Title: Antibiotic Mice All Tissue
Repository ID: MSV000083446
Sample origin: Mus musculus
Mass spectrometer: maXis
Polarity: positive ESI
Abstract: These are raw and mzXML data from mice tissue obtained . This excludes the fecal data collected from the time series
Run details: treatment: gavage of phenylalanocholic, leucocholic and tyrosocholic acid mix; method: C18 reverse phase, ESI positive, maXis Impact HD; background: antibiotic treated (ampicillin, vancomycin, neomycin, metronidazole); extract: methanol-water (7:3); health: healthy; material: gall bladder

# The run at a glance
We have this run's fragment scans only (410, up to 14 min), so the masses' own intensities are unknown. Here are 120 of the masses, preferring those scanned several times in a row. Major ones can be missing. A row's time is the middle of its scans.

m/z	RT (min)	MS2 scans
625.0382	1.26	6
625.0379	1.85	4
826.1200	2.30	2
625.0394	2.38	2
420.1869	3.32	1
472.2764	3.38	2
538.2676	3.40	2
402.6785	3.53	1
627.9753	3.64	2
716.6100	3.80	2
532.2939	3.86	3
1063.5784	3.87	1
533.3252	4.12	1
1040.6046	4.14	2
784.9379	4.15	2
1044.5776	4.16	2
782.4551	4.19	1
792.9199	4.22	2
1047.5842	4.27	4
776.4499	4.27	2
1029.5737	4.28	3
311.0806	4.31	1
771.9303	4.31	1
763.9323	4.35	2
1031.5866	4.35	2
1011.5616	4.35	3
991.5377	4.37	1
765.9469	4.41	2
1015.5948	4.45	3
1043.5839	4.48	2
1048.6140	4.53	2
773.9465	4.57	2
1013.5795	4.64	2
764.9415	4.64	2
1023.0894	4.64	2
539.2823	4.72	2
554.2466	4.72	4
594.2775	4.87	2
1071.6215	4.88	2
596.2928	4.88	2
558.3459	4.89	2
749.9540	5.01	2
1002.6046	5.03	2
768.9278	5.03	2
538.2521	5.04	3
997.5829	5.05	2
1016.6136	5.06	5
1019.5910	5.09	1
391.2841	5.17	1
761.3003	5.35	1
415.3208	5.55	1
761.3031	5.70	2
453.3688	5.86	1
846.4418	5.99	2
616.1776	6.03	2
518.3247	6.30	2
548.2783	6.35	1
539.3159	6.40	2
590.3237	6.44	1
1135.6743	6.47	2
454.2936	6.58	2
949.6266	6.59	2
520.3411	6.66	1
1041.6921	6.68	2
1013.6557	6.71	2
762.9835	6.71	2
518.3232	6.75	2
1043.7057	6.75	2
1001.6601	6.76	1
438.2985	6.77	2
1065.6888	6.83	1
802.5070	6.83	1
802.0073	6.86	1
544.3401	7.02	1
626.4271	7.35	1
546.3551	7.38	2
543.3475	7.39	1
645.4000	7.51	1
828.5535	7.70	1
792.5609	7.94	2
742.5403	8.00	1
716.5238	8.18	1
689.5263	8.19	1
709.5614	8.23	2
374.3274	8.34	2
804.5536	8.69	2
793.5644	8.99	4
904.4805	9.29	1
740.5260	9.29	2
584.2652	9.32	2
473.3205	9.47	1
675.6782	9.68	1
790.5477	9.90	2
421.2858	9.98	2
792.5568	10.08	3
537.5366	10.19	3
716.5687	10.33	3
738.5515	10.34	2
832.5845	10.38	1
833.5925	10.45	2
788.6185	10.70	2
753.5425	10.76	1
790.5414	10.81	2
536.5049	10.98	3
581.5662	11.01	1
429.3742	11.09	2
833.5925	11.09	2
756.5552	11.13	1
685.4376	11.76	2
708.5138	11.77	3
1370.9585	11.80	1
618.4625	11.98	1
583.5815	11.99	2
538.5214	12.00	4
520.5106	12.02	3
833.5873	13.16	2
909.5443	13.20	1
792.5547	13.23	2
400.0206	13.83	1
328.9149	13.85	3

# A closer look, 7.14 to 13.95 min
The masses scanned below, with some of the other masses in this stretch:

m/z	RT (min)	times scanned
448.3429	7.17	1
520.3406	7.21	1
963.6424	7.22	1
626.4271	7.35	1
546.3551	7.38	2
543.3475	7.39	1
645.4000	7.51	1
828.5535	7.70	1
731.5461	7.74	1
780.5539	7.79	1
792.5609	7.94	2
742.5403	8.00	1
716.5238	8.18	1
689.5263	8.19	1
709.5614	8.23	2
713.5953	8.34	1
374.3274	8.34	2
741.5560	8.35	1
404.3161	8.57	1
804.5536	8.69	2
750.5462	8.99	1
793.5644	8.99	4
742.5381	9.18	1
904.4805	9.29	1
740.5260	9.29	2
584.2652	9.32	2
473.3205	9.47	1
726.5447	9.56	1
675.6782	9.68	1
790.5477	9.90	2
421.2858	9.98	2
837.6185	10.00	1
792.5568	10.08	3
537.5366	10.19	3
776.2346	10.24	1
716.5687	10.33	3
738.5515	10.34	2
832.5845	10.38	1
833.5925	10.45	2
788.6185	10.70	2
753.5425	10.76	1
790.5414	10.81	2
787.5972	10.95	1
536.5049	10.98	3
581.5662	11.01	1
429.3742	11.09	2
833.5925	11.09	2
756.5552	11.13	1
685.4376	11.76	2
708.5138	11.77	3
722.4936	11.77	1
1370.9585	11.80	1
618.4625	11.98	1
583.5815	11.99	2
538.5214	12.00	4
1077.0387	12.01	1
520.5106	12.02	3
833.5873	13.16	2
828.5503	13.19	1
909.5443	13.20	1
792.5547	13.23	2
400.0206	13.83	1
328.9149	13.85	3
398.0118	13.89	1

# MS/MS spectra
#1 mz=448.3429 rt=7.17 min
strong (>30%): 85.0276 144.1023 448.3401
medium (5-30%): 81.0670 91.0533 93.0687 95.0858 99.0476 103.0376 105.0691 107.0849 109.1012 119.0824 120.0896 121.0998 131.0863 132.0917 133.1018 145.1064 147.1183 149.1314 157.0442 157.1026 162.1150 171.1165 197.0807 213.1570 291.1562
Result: Tentative: CAR 20:4 (C27H45NO4, [M+H]+). (acylcarnitine).
Assigned peaks: 448.3401: C27H46NO4+ precursor | 171.1165: C13H15+ | 149.1314: C11H17+ | 144.1023: C7H14NO2+ | 133.1018: C10H13+ | 131.0863: C10H11+ | 109.1012: C8H13+ | 107.0849: C8H11+ | 105.0691: C8H9+ | 95.0858: C7H11+ | 93.0687: C7H9+ | 91.0533: C7H7+ | 85.0276: C4H5O2+

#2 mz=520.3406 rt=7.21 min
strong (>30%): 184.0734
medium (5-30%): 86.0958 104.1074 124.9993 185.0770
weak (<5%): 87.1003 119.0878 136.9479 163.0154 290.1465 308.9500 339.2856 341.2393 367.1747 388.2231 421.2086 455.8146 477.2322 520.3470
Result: lysophosphatidylcholine; LPC 18:2; C26H50NO7P; [M+H]+.
Assigned peaks: 124.9993: C2H6O4P+ | 104.1074: C5H14NO+ | 86.0958: C5H12N+

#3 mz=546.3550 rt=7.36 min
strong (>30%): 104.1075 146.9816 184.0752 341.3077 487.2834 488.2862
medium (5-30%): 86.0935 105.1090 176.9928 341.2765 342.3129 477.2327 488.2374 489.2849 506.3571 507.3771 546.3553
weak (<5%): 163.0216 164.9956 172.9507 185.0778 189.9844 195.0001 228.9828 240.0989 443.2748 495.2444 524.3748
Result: Tentatively the lipid LPC 18:0 (C26H54NO7P, [M+Na]+).
Assigned peaks: 546.3553: C26H54NNaO7P+ precursor | 341.3077: C24H39N+• | 176.9928: C3H7NaO5P+ | 146.9816: C2H5NaO4P+ | 104.1075: C5H14NO+

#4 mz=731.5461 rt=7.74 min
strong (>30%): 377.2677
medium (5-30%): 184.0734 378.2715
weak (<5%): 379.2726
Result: Ion formula C42H76NaO8+; adduct and structure open.

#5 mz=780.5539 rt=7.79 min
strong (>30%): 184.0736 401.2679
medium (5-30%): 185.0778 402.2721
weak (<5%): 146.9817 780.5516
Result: C44H79NO8P+; most likely C44H78NO8P as [M+H]+. No structure assigned. Class: Glycerophospholipids.

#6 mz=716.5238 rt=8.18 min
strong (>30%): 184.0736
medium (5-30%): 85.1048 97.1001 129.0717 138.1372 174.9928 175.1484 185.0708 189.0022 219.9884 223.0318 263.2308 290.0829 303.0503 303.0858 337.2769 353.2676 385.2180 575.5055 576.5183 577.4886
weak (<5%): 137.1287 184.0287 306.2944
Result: Ion formula C39H75NO8P+; adduct and structure open. Class: Glycerophospholipids.
Assigned peaks: 575.5055: C37H67O4+ (loss of C2H8NO4P) | 353.2676: C21H37O4+ | 337.2769: C24H35N+• | 175.1484: C13H19+ | 97.1001: C7H13+

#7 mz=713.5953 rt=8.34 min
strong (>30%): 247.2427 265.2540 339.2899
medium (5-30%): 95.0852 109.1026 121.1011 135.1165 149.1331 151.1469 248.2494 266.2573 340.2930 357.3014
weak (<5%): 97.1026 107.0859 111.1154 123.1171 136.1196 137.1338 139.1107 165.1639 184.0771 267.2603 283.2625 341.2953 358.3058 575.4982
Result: Ion formula C42H81O8+; adduct and structure open. Class: Glycerolipids.
Assigned peaks: 357.3014: C21H41O4+ | 339.2899: C21H39O3+ | 283.2625: C18H35O2+ | 265.2540: C18H33O+ | 247.2427: C18H31+ | 165.1639: C12H21+ | 151.1469: C11H19+ | 149.1331: C11H17+ | 135.1165: C10H15+ | 123.1171: C9H15+ | 121.1011: C9H13+ | 95.0852: C7H11+

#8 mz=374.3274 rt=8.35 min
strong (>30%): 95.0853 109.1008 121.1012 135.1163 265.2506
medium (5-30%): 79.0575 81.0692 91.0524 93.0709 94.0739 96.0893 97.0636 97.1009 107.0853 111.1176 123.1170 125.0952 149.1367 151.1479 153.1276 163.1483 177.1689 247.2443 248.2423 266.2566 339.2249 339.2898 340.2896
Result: Likely the lipid MG 18:1 (C21H40O4, [M+NH4]+).
Assigned peaks: 339.2898: C21H39O3+ (loss of H2O + NH3) | 265.2506: C18H33O+ | 163.1483: C12H19+ | 153.1276: C10H17O+ | 151.1479: C11H19+ | 135.1163: C10H15+ | 125.0952: C8H13O+ | 123.1170: C9H15+ | 121.1012: C9H13+ | 111.1176: C8H15+ | 109.1008: C8H13+ | 107.0853: C8H11+ | 97.1009: C7H13+ | 97.0636: C6H9O+ | 95.0853: C7H11+ | 93.0709: C7H9+ | 81.0692: C6H9+

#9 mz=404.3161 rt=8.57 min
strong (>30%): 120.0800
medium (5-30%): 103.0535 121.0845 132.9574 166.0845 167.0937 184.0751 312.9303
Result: Putatively Phe-C16:0 (C25H41NO3, [M+H]+): CCCCCCCCCCCCCCCC(=O)NC(Cc1ccccc1)C(=O)O Ambiguous: FA 16:0 amide of phenylalanine fits too.
Assigned peaks: 120.0800: C8H10N+ | 103.0535: C8H7+

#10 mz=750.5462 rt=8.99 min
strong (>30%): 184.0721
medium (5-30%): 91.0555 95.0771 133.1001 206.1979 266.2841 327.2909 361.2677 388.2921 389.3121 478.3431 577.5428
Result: Best ion formula, uncertain: C43H77NO7P+. Class: Glycerophospholipids.
Assigned peaks: 478.3431: C28H49NO3P+ | 327.2909: C20H39O3+ | 266.2841: C18H36N+ | 133.1001: C10H13+

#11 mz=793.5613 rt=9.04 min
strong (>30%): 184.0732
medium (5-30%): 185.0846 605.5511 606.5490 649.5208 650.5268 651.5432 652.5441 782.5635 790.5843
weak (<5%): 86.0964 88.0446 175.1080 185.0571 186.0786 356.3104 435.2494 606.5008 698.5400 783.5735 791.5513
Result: Best ion formula, uncertain: C45H79NO8P+. The selected precursor is its M+1 isotope peak.

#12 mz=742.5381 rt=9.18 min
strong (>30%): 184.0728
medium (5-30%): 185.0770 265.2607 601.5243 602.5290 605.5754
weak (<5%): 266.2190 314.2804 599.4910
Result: Ion formula C41H77NO8P+; adduct and structure open. Class: Glycerophospholipids. A better scan would help confirm this.
Assigned peaks: 602.5290: C35H73NO4P+ (loss of C6H4O4)

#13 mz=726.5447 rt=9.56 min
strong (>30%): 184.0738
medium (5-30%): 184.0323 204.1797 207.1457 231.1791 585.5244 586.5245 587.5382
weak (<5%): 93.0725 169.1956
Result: Best ion formula, uncertain: C41H77NO7P+. Class: Glycerophospholipids.
Assigned peaks: 587.5382: C39H71O3+ (loss of C2H6NO4P) | 585.5244: C39H69O3+ (loss of C2H8NO4P) | 169.1956: C12H25+

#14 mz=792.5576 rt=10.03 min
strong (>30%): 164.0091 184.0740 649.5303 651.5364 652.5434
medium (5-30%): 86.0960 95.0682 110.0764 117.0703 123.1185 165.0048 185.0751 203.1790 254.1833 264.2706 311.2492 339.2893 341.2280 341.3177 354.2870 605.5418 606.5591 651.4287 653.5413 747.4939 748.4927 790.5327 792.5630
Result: Best ion formula, uncertain: C45H79NO8P+. Class: Glycerophospholipids.
Assigned peaks: 748.4927: C42H71NO8P+ (loss of C3H8) | 747.4939: C43H72O8P+ (loss of C2H7N) | 652.5434: C39H75NO4P+ (loss of C6H4O4) | 651.5364: C43H71O4+ (loss of C2H8NO4P) | 649.5303: C40H74O4P+ (loss of C5H5NO4) | 341.3177: C25H41+ | 341.2280: C26H29+ | 339.2893: C21H39O3+ | 203.1790: C15H23+ | 117.0703: C9H9+ | 86.0960: C5H12N+

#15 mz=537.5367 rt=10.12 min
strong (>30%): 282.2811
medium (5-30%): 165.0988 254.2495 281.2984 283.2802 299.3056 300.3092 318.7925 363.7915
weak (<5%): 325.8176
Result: Ion formula C34H69N2O2+; adduct and structure open. A better scan would help confirm this.

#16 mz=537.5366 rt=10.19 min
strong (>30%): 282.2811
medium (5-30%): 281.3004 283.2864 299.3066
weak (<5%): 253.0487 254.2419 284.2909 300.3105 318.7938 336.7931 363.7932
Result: Ion formula C34H69N2O2+; adduct and structure open. A better scan would help confirm this.

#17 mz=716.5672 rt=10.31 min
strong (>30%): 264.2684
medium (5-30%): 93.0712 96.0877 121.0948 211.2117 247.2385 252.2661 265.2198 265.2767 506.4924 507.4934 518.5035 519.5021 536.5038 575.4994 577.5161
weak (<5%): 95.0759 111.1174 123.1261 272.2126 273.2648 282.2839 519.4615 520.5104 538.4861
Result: Tentatively the lipid HexCer 34:1;O3 (C40H77NO9, [M+H]+).
Assigned peaks: 577.5161: C37H69O4+ (loss of C3H9NO5) | 575.4994: C37H67O4+ | 536.5038: C34H66NO3+ (loss of C6H12O6) | 520.5104: C34H66NO2+ (loss of C6H12O7) | 519.4615: C30H63O6+ (loss of C10H15NO3) | 507.4934: C37H63+ | 506.4924: C33H64NO2+ | 264.2684: C18H34N+

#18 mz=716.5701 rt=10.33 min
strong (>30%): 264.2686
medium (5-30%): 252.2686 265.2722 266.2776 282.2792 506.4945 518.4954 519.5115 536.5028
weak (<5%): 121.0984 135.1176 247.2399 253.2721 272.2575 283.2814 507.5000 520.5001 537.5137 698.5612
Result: Likely the lipid HexCer 34:1;O3 (C40H77NO9, [M+H]+).
Assigned peaks: 536.5028: C34H66NO3+ (loss of C6H12O6) | 519.5115: C35H67O2+ (loss of C5H11NO7) | 518.4954: C34H64NO2+ (loss of C6H14O7) | 506.4945: C33H64NO2+ | 282.2792: C18H36NO+ | 272.2575: C16H34NO2+ | 264.2686: C18H34N+ | 252.2686: C17H34N+

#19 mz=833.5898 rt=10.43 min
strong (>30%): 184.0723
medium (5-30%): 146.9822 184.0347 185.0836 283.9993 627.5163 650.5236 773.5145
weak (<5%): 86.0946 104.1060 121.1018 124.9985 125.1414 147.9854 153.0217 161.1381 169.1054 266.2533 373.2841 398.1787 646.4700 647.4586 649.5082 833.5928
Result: Likely the lipid PC 40:7 (C48H82NO8P, [M+H]+). The selected precursor is its M+1 isotope peak.

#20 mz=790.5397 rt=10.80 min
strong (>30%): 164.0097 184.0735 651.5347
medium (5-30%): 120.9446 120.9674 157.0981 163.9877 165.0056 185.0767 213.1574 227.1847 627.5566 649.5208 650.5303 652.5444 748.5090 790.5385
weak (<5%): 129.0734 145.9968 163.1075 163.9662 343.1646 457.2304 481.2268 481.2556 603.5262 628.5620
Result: Best ion formula, uncertain: C45H77NO8P+. Class: Glycerophospholipids.
Assigned peaks: 790.5385: C45H77NO8P+ precursor | 651.5347: C43H71O4+ (loss of C2H6NO4P) | 649.5208: C43H69O4+ (loss of C2H8NO4P) | 343.1646: C17H28O5P+ | 164.0097: C4H7NO4P+ | 120.9674: C2H2O4P+

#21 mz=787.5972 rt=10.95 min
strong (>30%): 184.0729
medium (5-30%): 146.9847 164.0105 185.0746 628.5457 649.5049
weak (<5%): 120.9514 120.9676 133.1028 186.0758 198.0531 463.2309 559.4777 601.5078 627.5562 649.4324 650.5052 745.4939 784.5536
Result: Best ion formula, uncertain: C43H84N2O8P+. A better scan would help confirm this.
Assigned peaks: 164.0105: C4H7NO4P+ | 146.9847: C4H4O4P+

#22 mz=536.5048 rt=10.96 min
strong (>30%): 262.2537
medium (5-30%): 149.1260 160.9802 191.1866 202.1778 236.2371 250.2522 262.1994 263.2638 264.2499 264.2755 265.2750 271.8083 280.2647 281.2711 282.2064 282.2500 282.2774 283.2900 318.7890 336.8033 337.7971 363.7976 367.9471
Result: Best ion formula, uncertain: C34H66NO3+. This ion alone may not settle the call.
Assigned peaks: 282.2774: C18H36NO+ | 282.2064: C16H28NO3+ | 280.2647: C18H34NO+ | 262.2537: C18H32N+ | 250.2522: C17H32N+ | 236.2371: C16H30N+

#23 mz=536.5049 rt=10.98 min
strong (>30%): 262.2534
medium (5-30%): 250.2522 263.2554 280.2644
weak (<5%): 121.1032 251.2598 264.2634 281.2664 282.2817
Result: Tentatively the lipid Cer 34:2;O2 (C34H65NO3, [M+H]+).
Assigned peaks: 280.2644: C18H34NO+ | 262.2534: C18H32N+ | 250.2522: C17H32N+

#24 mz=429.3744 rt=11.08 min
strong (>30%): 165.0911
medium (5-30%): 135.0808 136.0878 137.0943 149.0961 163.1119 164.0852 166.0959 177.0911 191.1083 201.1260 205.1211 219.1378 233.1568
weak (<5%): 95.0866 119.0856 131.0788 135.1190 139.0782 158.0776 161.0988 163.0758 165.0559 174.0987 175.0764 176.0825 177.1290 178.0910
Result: C29H49O2+; most likely C29H48O2 as [M+H]+. No structure assigned. Class: Prenol lipids.
Assigned peaks: 219.1378: C14H19O2+ | 205.1211: C13H17O2+ | 201.1260: C14H17O+ | 177.0911: C11H13O2+ | 175.0764: C11H11O2+ | 165.0911: C10H13O2+ | 163.1119: C11H15O+ | 163.0758: C10H11O2+ | 149.0961: C10H13O+ | 135.0808: C9H11O+ | 119.0856: C9H11+

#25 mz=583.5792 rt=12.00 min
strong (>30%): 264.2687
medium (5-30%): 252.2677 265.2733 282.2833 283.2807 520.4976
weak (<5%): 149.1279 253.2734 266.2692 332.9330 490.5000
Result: Tentatively the lipid Cer 36:1;O2 (C36H71NO3, [M+NH4]+).
Assigned peaks: 264.2687: C18H34N+ | 252.2677: C17H34N+ | 149.1279: C6H17N2O2+

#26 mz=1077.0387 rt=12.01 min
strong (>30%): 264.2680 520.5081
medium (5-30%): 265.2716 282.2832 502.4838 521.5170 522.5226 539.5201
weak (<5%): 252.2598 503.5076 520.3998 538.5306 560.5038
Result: Ion formula C68H135N2O6+; adduct and structure open. The selected precursor is its M+1 isotope peak.

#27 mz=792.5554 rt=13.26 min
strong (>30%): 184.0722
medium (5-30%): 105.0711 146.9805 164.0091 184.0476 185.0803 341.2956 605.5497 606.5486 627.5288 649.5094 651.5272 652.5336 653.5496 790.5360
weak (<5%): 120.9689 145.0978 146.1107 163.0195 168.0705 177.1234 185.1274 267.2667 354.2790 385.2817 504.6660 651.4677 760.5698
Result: Best ion formula, uncertain: C45H79NO8P+. Class: Glycerophospholipids. A better scan would help confirm this.
Assigned peaks: 653.5496: C43H73O4+ (loss of C2H6NO4P) | 605.5497: C39H73O4+ (loss of C6H6NO4P) | 185.0803: C9H13O4+

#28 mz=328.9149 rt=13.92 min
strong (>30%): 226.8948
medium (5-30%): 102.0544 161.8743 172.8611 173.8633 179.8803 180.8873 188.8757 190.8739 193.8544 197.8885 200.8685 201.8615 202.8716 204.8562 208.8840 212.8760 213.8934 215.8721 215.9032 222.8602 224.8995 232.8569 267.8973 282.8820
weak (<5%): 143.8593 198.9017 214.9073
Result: Reads as inorganic or metal-containing ion.

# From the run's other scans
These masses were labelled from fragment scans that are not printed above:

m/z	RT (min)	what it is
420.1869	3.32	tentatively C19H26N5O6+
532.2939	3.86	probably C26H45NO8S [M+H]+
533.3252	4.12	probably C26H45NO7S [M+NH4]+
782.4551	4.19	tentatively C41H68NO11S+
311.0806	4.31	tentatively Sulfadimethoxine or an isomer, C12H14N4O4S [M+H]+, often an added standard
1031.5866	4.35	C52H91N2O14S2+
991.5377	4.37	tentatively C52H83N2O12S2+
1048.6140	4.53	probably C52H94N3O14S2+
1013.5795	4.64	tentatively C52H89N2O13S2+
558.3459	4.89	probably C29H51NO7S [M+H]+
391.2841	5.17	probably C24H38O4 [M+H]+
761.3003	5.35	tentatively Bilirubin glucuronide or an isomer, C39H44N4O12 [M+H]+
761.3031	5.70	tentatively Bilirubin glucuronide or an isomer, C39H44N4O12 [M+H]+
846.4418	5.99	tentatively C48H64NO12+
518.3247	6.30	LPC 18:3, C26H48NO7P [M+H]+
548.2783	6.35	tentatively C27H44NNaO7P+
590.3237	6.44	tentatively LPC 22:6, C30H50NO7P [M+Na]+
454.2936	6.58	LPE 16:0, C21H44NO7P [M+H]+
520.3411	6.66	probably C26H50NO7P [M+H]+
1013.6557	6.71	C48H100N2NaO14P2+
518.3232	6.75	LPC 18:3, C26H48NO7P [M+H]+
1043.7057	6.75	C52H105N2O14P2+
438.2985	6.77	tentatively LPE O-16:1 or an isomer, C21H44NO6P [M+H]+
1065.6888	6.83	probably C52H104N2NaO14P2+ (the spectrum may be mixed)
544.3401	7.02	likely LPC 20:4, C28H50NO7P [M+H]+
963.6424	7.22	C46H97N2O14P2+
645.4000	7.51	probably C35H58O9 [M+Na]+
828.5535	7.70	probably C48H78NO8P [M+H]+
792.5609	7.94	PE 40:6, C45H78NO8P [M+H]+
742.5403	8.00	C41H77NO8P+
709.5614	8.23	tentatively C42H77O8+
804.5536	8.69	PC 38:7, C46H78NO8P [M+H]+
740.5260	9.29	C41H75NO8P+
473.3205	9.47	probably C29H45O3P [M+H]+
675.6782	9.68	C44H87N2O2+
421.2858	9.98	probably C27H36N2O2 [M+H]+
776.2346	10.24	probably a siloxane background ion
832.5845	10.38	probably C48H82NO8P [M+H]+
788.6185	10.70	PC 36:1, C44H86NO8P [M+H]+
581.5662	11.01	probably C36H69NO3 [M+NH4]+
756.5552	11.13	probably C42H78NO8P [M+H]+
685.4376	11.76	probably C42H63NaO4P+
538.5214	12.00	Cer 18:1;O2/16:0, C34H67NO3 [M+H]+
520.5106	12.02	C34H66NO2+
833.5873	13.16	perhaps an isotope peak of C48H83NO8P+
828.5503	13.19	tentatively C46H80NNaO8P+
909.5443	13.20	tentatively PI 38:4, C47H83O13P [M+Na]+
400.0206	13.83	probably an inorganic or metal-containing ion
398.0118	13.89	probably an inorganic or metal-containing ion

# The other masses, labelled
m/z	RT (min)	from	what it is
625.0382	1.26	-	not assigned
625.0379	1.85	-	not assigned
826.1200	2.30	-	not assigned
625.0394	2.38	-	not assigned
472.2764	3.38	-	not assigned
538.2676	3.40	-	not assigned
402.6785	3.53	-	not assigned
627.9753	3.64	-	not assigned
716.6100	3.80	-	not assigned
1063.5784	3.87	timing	probably [2M+H]+ of the molecule that gives 532.2939 (C26H45NO8S)
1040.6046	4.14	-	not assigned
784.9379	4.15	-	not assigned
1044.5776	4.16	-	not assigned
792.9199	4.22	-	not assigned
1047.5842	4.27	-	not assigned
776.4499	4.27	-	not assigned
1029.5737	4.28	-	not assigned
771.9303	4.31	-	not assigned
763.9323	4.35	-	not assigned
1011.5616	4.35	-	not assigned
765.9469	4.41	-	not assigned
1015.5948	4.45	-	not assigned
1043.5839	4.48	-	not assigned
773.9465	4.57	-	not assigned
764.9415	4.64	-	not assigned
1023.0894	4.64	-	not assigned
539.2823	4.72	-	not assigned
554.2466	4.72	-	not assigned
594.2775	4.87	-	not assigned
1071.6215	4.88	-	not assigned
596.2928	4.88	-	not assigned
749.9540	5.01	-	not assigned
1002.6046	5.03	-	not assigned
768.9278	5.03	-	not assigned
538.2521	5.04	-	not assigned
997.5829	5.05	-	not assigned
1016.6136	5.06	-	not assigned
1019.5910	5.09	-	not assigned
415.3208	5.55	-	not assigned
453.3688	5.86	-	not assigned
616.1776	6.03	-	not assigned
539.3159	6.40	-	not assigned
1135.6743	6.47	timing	probably [2M+H]+ of the molecule that gives 590.3237 (tentatively LPC 22:6)
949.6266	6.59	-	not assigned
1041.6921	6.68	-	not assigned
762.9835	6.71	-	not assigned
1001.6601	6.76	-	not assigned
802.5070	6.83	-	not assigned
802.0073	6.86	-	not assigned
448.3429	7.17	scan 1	tentatively CAR 20:4 or an isomer, C27H45NO4 [M+H]+
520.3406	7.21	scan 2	LPC 18:2, C26H50NO7P [M+H]+
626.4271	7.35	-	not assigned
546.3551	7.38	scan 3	tentatively LPC 18:0, C26H54NO7P [M+Na]+
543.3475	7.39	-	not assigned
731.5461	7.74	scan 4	C42H76NaO8+
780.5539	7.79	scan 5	probably C44H78NO8P [M+H]+
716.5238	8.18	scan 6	C39H75NO8P+
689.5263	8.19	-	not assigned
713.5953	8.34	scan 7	C42H81O8+
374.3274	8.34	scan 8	likely MG 18:1, C21H40O4 [M+NH4]+
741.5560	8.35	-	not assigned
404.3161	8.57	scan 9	putatively Phe-C16:0 or an isomer, C25H41NO3 [M+H]+
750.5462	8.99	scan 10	tentatively C43H77NO7P+
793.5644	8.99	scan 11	perhaps an isotope peak of C45H79NO8P+
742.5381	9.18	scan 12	probably C41H77NO8P+
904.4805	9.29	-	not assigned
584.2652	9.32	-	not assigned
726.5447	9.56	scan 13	tentatively C41H77NO7P+
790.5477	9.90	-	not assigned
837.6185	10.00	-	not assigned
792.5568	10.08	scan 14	tentatively C45H79NO8P+
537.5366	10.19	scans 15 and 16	probably C34H69N2O2+
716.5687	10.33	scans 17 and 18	likely HexCer 34:1;O3, C40H77NO9 [M+H]+
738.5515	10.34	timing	probably [M+Na]+ of the molecule that gives 716.5687 (likely HexCer 34:1;O3)
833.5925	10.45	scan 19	perhaps an isotope peak of C48H83NO8P+
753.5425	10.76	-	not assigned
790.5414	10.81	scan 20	tentatively C45H77NO8P+
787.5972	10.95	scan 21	tentatively C43H84N2O8P+
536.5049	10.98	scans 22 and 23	tentatively Cer 34:2;O2, C34H65NO3 [M+H]+
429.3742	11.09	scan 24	probably C29H48O2 [M+H]+
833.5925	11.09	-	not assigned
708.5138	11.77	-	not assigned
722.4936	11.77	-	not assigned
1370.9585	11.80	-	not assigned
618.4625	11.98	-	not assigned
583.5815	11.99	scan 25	tentatively Cer 36:1;O2, C36H71NO3 [M+NH4]+
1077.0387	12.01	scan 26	perhaps an isotope peak of C68H135N2O6+
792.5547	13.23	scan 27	tentatively C45H79NO8P+
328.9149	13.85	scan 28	probably an inorganic or metal-containing ion

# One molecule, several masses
- At 3.86 min, 2 masses probably come from one molecule, C26H45NO8S: 532.2939 [M+H]+ and 1063.5784 [2M+H]+.
- At 6.44 min, 2 masses probably come from one molecule, tentatively LPC 22:6 (C30H50NO7P): 590.3237 [M+Na]+ and 1135.6743 [2M+H]+.
- At 10.33 min, 2 masses probably come from one molecule, likely HexCer 34:1;O3 (C40H77NO9): 716.5687 [M+H]+ and 738.5515 [M+Na]+.